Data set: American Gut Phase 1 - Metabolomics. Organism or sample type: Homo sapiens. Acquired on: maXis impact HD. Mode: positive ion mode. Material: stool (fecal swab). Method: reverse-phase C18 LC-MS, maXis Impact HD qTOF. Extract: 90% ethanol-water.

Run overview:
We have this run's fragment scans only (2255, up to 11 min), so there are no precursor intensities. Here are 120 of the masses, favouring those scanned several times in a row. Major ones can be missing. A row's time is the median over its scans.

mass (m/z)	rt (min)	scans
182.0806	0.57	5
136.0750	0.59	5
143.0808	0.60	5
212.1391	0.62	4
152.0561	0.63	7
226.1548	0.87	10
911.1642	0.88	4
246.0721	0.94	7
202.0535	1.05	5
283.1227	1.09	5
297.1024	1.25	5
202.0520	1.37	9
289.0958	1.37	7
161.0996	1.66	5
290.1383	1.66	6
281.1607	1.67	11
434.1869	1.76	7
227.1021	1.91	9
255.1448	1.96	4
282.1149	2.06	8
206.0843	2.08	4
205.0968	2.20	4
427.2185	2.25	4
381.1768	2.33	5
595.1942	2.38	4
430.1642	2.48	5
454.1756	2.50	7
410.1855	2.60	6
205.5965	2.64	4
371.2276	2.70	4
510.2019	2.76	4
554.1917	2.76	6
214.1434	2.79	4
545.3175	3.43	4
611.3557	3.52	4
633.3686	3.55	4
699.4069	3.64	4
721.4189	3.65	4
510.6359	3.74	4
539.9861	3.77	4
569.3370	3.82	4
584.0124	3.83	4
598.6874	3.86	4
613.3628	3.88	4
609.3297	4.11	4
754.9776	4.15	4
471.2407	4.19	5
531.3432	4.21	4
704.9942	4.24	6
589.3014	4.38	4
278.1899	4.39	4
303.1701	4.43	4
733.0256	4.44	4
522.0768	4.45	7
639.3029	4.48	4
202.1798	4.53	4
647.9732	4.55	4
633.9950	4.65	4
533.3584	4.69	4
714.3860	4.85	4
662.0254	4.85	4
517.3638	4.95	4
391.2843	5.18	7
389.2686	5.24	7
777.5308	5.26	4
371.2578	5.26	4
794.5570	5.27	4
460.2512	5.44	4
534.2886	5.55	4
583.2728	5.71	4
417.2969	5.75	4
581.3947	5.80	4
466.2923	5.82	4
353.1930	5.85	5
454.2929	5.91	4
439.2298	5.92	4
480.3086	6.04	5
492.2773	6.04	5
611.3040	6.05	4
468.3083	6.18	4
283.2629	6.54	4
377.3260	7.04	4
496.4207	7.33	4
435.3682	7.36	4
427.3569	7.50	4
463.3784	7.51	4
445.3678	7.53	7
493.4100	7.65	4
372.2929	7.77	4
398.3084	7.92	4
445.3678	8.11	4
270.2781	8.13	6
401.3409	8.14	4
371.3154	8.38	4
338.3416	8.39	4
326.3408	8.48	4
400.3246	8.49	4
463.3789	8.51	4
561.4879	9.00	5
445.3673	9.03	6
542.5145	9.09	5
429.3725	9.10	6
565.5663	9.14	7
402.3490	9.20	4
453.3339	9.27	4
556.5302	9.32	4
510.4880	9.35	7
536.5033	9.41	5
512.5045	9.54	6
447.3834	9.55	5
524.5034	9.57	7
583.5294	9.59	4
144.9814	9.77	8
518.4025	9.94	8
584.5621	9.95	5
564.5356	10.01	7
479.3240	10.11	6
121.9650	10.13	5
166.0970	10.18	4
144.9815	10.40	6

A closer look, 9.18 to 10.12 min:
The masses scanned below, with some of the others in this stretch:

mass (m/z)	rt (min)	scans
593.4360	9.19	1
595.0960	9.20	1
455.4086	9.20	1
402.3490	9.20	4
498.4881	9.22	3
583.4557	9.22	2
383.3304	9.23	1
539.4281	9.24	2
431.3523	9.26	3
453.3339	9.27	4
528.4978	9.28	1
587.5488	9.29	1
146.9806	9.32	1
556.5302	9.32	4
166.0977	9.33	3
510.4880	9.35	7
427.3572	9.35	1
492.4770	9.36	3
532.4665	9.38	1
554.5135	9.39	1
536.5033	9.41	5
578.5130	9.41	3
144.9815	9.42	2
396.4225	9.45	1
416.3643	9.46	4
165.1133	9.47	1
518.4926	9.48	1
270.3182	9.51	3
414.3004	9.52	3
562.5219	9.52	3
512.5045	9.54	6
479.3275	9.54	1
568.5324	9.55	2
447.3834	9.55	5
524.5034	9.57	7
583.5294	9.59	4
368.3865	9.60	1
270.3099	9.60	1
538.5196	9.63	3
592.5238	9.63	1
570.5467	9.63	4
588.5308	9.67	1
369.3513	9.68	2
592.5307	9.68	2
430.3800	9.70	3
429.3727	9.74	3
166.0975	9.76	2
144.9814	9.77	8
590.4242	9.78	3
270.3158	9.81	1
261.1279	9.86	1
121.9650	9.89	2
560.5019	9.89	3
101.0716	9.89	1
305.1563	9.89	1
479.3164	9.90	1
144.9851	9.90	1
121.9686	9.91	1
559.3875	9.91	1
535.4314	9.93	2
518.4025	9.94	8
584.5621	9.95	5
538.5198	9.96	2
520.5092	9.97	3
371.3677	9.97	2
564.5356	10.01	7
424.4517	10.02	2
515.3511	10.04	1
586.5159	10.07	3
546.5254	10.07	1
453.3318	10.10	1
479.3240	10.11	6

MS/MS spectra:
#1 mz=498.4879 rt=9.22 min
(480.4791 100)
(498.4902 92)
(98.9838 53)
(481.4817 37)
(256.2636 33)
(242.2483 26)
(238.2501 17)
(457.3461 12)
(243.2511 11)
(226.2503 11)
Likely formula C31H63NO3 ([M+H]+, ion C31H64NO3+). Likely class: Sphingolipids.
Peaks: 498.4902 C31H64NO3+ precursor; 480.4791 C31H62NO2+ loss of H2O; 256.2636 C16H34NO+; 242.2483 C15H32NO+

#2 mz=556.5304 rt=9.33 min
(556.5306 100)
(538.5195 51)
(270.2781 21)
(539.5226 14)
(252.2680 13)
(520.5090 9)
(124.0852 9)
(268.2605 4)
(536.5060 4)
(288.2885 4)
Likely formula C34H69NO4 ([M+H]+, ion C34H70NO4+). Likely class: Sphingolipids.
Peaks: 556.5306 C34H70NO4+ precursor; 538.5195 C34H68NO3+ loss of H2O; 520.5090 C34H66NO2+ loss of 2 H2O; 288.2885 C17H38NO2+; 270.2781 C17H36NO+; 252.2680 C17H34N+

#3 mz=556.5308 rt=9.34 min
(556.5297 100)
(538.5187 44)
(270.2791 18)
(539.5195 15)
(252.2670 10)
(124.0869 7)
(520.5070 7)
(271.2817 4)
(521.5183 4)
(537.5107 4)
Likely formula C34H69NO4 ([M+H]+, ion C34H70NO4+). Likely class: Sphingolipids.
Peaks: 556.5297 C34H70NO4+ precursor; 538.5187 C34H68NO3+ loss of H2O; 520.5070 C34H66NO2+ loss of 2 H2O; 270.2791 C17H36NO+; 252.2670 C17H34N+

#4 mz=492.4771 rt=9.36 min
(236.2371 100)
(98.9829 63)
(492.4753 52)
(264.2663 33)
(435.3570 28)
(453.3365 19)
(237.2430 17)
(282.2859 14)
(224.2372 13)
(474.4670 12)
The ion is C32H62NO2+. Likely class: Sphingolipids.
Peaks: 492.4753 C32H62NO2+ precursor; 474.4670 C32H60NO+ loss of H2O; 264.2663 C18H34N+; 236.2371 C16H30N+; 224.2372 C15H30N+

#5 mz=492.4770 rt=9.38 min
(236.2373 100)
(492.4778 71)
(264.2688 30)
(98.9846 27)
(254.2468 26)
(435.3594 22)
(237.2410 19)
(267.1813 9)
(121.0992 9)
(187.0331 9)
The ion is C32H62NO2+. Likely class: Sphingolipids.
Peaks: 492.4778 C32H62NO2+ precursor; 264.2688 C18H34N+; 254.2468 C16H32NO+; 236.2373 C16H30N+

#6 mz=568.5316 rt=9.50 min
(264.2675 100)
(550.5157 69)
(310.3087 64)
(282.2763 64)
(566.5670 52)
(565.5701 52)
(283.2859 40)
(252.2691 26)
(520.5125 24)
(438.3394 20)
Likely formula C35H69NO4 ([M+H]+, ion C35H70NO4+).

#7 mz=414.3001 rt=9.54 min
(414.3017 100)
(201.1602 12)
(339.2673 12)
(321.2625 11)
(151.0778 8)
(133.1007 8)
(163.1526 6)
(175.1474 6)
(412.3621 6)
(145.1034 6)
Ion formula probably C26H40NO3+.

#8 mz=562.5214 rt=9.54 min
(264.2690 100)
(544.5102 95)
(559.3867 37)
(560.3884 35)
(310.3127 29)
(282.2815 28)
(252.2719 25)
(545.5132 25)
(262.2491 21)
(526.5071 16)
The ion is C36H68NO3+. This scan alone may not settle the call.

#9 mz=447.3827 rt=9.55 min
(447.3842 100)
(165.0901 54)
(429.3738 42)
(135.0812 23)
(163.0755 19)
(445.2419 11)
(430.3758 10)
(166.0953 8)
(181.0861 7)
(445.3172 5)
The ion is C29H51O3+. This scan alone may not settle the call.
Structure candidates for C29H50O3 [M+H]+, most likely first: Tocopherylquinone, CC1=C(C)C(=O)C(CCC(C)(O)CCCC(C)CCCC(C)CCCC(C)C)=C(C)C1=O, p=30%; Cc1c(O)c(C)c2c(c1CO)OC(C)(CCCC(C)CCCC(C)CCCC(C)C)CC2, p=10%; 13-hydroxy-alpha-tocopherol, Cc1c(C)c2c(c(C)c1O)CCC(C)(CCCC(C)CCCC(C)CCCC(C)CO)O2, p=5%; Cc1c(C)c2c(c(C)c1O)CCC(C)(CCCC(C)CC(O)CC(C)CCCC(C)C)O2, p=4%; Cc1c(C)c2c(c(C)c1O)CCC(C)(CCCC(C)CCCC(C)CCCC(C)(C)O)O2, p=3%; not listed, p=48%
Peaks: 447.3842 C29H51O3+ precursor; 429.3738 C29H49O2+ loss of H2O; 181.0861 C10H13O3+; 165.0901 C10H13O2+; 163.0755 C10H11O2+

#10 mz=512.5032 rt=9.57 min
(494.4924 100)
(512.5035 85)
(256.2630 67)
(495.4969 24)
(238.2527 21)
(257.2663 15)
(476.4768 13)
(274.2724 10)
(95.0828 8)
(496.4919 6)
Likely formula C32H65NO3 ([M+H]+, ion C32H66NO3+).
Peaks: 512.5035 C32H66NO3+ precursor; 494.4924 C32H64NO2+ loss of H2O; 274.2724 C16H36NO2+; 256.2630 C16H34NO+; 238.2527 C16H32N+

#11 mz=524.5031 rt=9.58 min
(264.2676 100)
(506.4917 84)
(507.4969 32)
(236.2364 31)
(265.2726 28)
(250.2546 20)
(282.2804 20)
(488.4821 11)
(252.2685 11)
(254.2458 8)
Level 3: Cer 33:1;O2 | C33H65NO3 | [M+H]+.
Peaks: 506.4917 C33H64NO2+ loss of H2O; 488.4821 C33H62NO+ loss of 2 H2O; 264.2676 C18H34N+; 254.2458 C16H32NO+; 252.2685 C17H34N+; 236.2364 C16H30N+

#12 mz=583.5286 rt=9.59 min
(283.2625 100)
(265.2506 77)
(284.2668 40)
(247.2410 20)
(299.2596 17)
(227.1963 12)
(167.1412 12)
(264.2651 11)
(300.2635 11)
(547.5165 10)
The ion is C36H71O5+. This scan alone may not settle the call.
Structure candidates for C36H70O5 [M+H]+, most likely first: 12-(7-hydroxyoctadecanoyloxy)octadecanoic acid, CCCCCCCCCCCC(O)CCCCCC(=O)OC(CCCCCC)CCCCCCCCCCC(=O)O, p=6%; 12-(12-hydroxyoctadecanoyloxy)octadecanoic acid, CCCCCCC(O)CCCCCCCCCCC(=O)OC(CCCCCC)CCCCCCCCCCC(=O)O, p=5%; not listed, p=89%
Peaks: 283.2625 C18H35O2+; 265.2506 C18H33O+; 247.2410 C18H31+

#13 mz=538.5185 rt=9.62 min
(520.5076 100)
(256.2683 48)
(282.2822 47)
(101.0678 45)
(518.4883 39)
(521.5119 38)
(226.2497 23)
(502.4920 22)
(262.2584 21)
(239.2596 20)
Mass differences fit H2O to 520.5076. No confident formula. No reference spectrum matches.

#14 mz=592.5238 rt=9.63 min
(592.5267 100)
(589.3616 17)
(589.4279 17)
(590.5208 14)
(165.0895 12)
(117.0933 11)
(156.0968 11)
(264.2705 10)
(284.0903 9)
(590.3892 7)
Ion formula probably C35H71NNaO4+. This ion alone may not settle the call.

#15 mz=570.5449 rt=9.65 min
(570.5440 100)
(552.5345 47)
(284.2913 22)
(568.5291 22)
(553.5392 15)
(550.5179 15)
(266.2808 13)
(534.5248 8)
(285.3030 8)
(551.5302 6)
Likely formula C35H71NO4 ([M+H]+, ion C35H72NO4+).

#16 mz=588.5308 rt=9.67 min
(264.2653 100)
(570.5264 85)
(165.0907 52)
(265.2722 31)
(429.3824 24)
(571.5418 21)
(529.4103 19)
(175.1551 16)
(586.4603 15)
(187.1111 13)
Ion formula probably C38H70NO3+. This scan alone may not settle the call. Much of the strong signal is not assigned to this ion.

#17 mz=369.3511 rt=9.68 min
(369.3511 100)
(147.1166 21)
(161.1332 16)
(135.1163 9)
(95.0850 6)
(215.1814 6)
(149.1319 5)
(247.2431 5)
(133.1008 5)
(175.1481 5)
Tentatively 5-beta-cholestan-3-beta,6-beta-diol, CC(C)CCCC(C)C1CCC2C3CC(O)C4CC(O)CCC4(C)C3CCC12C or a related isomer (C27H48O2, [M+H-2H2O]+). Likely class: Steroids and steroid derivatives.
Peaks: 369.3511 C27H45+ precursor; 175.1481 C13H19+ loss of C14H26; 149.1319 C11H17+; 147.1166 C11H15+; 135.1163 C10H15+; 133.1008 C10H13+; 95.0850 C7H11+

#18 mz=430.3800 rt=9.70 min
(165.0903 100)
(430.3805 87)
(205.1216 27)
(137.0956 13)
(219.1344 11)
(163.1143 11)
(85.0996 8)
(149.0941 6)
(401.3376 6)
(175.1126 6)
Ranked ion formulas (unconfirmed): C25H53NO2P+ 0.12. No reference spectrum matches.

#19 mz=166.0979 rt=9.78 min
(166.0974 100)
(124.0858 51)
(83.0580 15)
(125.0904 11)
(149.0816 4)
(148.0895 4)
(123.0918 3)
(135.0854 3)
Likely formula C8H11N3O ([M+H]+, ion C8H12N3O+). This scan alone may not settle the call.
Peaks: 166.0974 C8H12N3O+ precursor; 124.0858 C6H10N3+ loss of C2H2O; 123.0918 C7H11N2+ loss of HNCO

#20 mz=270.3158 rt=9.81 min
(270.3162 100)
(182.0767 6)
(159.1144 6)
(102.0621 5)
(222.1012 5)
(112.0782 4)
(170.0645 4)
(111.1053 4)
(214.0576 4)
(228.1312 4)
Ion formula probably C18H40N+.

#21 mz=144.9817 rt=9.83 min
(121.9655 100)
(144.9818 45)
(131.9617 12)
Reads as inorganic or metal-containing ion.

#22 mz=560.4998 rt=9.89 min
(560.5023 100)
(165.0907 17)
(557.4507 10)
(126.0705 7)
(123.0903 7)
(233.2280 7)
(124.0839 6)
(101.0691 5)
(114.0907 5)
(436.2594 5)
Ion formula probably C36H66NO3+. This scan alone may not settle the call.

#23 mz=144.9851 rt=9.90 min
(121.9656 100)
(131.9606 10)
Ion formula probably C5H2N2NaS+. Much of the strong signal is not assigned to this ion.

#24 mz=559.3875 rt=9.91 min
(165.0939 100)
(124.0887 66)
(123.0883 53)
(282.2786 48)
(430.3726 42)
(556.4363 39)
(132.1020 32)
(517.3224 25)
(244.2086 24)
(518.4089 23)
By mass alone: 132.1020 C6H14NO2+. No confident formula. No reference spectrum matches.

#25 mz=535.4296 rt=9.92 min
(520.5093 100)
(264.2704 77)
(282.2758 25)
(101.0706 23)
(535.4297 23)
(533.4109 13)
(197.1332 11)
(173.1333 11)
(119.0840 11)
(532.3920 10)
By mass alone: 101.0706 C4H9N2O+. No confident formula. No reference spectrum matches.

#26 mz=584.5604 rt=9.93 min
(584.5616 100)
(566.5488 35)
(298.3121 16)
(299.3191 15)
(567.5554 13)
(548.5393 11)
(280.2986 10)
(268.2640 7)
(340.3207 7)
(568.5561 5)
Likely formula C36H73NO4 ([M+H]+, ion C36H74NO4+).
Peaks: 584.5616 C36H74NO4+ precursor; 566.5488 C36H72NO3+ loss of H2O; 548.5393 C36H70NO2+ loss of 2 H2O; 340.3207 C21H42NO2+; 280.2986 C19H38N+; 268.2640 C17H34NO+

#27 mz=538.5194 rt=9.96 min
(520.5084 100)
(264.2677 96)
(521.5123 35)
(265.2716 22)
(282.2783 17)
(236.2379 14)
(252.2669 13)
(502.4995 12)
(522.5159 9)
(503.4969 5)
Cer 18:1;O2/16:0, C34H67NO3, [M+H]+; ceramide by its class-specific fragments.
Peaks: 520.5084 C34H66NO2+ loss of H2O; 502.4995 C34H64NO+ loss of 2 H2O; 282.2783 C18H36NO+; 264.2677 C18H34N+; 252.2669 C17H34N+; 236.2379 C16H30N+

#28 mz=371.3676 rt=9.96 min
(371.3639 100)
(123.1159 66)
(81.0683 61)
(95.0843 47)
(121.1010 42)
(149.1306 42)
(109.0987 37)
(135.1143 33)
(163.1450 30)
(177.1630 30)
The ion is C27H47+.

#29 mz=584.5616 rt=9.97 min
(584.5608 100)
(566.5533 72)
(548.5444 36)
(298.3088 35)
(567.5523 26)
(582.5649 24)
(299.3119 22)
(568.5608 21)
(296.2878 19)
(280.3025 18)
The ion is C36H74NO4+. This scan alone may not settle the call.

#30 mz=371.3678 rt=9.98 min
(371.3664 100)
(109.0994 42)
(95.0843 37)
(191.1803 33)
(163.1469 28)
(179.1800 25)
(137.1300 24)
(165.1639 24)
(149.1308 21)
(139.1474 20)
The ion is C27H47+.

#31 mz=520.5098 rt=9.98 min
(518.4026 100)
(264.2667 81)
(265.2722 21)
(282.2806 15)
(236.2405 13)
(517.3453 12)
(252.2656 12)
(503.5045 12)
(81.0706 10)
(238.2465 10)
Comes out with scan 27, and together they fit one molecule, C34H67NO3, as [M+H]+ there and [M+H-H2O]+ here. So this ion is probably C34H66NO2+.

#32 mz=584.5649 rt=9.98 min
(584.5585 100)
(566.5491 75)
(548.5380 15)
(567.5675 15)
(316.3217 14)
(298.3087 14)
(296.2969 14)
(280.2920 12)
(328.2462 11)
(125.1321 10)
Likely formula C36H73NO4 ([M+H]+, ion C36H74NO4+). This scan alone may not settle the call.
Peaks: 584.5585 C36H74NO4+ precursor; 566.5491 C36H72NO3+ loss of H2O; 548.5380 C36H70NO2+ loss of 2 H2O; 316.3217 C19H42NO2+; 298.3087 C19H40NO+; 125.1321 C9H17+

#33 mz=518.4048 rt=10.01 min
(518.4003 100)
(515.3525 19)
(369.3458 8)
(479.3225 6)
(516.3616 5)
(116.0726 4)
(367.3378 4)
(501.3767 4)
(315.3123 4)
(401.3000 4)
Mass differences fit NH3 to 501.3767. No confident formula. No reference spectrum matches.

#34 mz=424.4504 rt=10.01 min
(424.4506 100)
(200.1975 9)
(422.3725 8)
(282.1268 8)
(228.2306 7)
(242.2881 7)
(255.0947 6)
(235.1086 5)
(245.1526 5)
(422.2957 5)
Ion formula probably C28H58NO+. This scan alone may not settle the call.

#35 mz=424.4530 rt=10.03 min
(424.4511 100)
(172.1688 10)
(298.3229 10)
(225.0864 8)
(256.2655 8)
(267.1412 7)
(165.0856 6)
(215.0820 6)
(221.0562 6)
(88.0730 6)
Ion formula probably C28H58NO+. This scan alone may not settle the call.

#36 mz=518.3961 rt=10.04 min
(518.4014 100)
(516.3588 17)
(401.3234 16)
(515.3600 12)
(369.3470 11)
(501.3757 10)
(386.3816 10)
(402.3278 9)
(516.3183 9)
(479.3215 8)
No confident formula. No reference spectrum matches.

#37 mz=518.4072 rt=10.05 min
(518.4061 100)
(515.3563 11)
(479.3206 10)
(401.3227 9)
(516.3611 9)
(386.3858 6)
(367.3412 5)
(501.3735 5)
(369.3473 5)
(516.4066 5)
No confident formula. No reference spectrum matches.

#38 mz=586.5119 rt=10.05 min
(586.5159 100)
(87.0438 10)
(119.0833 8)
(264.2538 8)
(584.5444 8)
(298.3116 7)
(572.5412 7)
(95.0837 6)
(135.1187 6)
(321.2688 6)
Ion formula probably C36H69NNaO3+. This ion alone may not settle the call.

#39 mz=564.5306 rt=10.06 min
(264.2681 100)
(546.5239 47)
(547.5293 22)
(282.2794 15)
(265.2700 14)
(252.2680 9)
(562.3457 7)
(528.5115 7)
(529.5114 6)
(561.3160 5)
Tentatively the lipid Cer 36:2;O2 (C36H69NO3, [M+H]+).
Peaks: 546.5239 C36H68NO2+ loss of H2O; 528.5115 C36H66NO+ loss of 2 H2O; 282.2794 C18H36NO+; 264.2681 C18H34N+; 252.2680 C17H34N+

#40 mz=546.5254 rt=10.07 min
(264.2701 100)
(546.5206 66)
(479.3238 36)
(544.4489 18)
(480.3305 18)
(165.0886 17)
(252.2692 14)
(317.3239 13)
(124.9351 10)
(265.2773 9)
Comes out with scan 39, and together they fit one molecule, C36H69NO3, as [M+H]+ there and [M+H-H2O]+ here. That would make the ion C36H68NO2+.

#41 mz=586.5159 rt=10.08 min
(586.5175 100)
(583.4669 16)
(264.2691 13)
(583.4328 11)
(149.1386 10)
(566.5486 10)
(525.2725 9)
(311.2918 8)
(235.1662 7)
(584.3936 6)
Comes out with scan 39, and together they fit one molecule, C36H69NO3, as [M+H]+ there and [M+Na]+ here. That would make the ion C36H69NNaO3+.

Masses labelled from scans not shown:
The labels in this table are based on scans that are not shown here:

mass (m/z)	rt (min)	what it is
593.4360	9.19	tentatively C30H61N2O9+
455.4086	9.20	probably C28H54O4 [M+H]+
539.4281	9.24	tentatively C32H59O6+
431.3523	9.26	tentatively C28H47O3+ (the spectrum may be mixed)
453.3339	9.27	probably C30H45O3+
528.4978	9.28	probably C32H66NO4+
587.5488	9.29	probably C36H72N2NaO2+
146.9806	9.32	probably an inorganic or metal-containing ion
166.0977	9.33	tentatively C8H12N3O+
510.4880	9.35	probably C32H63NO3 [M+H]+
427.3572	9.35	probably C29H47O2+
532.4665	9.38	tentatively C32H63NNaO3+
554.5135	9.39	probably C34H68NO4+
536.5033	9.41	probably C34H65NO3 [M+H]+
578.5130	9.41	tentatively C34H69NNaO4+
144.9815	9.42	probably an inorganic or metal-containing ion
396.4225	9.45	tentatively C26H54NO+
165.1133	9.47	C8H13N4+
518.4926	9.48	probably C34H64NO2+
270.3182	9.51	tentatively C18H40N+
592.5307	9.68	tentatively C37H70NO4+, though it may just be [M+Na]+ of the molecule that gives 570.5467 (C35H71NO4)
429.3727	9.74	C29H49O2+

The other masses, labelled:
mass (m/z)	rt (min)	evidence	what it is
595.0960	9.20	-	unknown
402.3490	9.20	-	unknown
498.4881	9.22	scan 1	probably C31H63NO3 [M+H]+
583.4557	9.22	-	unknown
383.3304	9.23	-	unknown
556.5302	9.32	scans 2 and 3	probably C34H69NO4 [M+H]+
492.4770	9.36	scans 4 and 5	C32H62NO2+
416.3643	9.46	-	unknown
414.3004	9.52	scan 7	tentatively C26H40NO3+
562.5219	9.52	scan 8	probably C36H68NO3+
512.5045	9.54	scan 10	probably C32H65NO3 [M+H]+
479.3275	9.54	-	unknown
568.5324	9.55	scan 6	probably C35H69NO4 [M+H]+
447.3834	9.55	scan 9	probably C29H51O3+
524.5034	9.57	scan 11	Cer 33:1;O2, C33H65NO3 [M+H]+
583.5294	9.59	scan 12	probably C36H71O5+
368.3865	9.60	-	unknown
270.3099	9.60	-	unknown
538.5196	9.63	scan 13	unknown
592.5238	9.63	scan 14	tentatively C35H71NNaO4+
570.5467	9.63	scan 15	probably C35H71NO4 [M+H]+
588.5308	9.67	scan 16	tentatively C38H70NO3+ (the spectrum may be mixed)
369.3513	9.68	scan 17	tentatively 5-beta-cholestan-3-beta,6-beta-diol or an isomer, C27H48O2 [M+H-2H2O]+
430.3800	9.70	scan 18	unknown
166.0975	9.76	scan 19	probably C8H11N3O [M+H]+
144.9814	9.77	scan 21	probably an inorganic or metal-containing ion
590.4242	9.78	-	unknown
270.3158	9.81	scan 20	tentatively C18H40N+
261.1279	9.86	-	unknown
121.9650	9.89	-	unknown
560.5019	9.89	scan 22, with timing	tentatively C36H66NO3+, though it may just be [M+Na]+ of the molecule that gives 538.5198 (Cer 18:1;O2/16:0)
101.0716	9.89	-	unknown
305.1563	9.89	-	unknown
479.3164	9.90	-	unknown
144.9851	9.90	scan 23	tentatively C5H2N2NaS+ (the spectrum may be mixed)
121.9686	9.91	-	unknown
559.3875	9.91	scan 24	unknown
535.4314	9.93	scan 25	unknown
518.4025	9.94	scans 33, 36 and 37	unknown
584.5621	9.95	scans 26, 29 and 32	probably C36H73NO4 [M+H]+
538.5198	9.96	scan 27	Cer 18:1;O2/16:0, C34H67NO3 [M+H]+
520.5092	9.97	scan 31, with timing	probably [M+H-H2O]+ of the molecule that gives 538.5198 (Cer 18:1;O2/16:0)
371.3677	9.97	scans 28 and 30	probably C27H47+
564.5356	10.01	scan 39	tentatively Cer 36:2;O2, C36H69NO3 [M+H]+
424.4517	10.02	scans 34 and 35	tentatively C28H58NO+
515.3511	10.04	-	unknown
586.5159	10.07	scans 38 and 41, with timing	probably [M+Na]+ of the molecule that gives 564.5356 (tentatively Cer 36:2;O2)
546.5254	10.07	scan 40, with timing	probably [M+H-H2O]+ of the molecule that gives 564.5356 (tentatively Cer 36:2;O2)
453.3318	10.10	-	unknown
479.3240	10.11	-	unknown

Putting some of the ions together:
- At 9.96 min, 2 masses probably come from one molecule, Cer 18:1;O2/16:0 (C34H67NO3): 538.5198 [M+H]+ and 520.5092 [M+H-H2O]+.
- At 10.01 min, 3 masses probably come from one molecule, tentatively Cer 36:2;O2 (C36H69NO3): 564.5356 [M+H]+, 586.5159 [M+Na]+ and 546.5254 [M+H-H2O]+.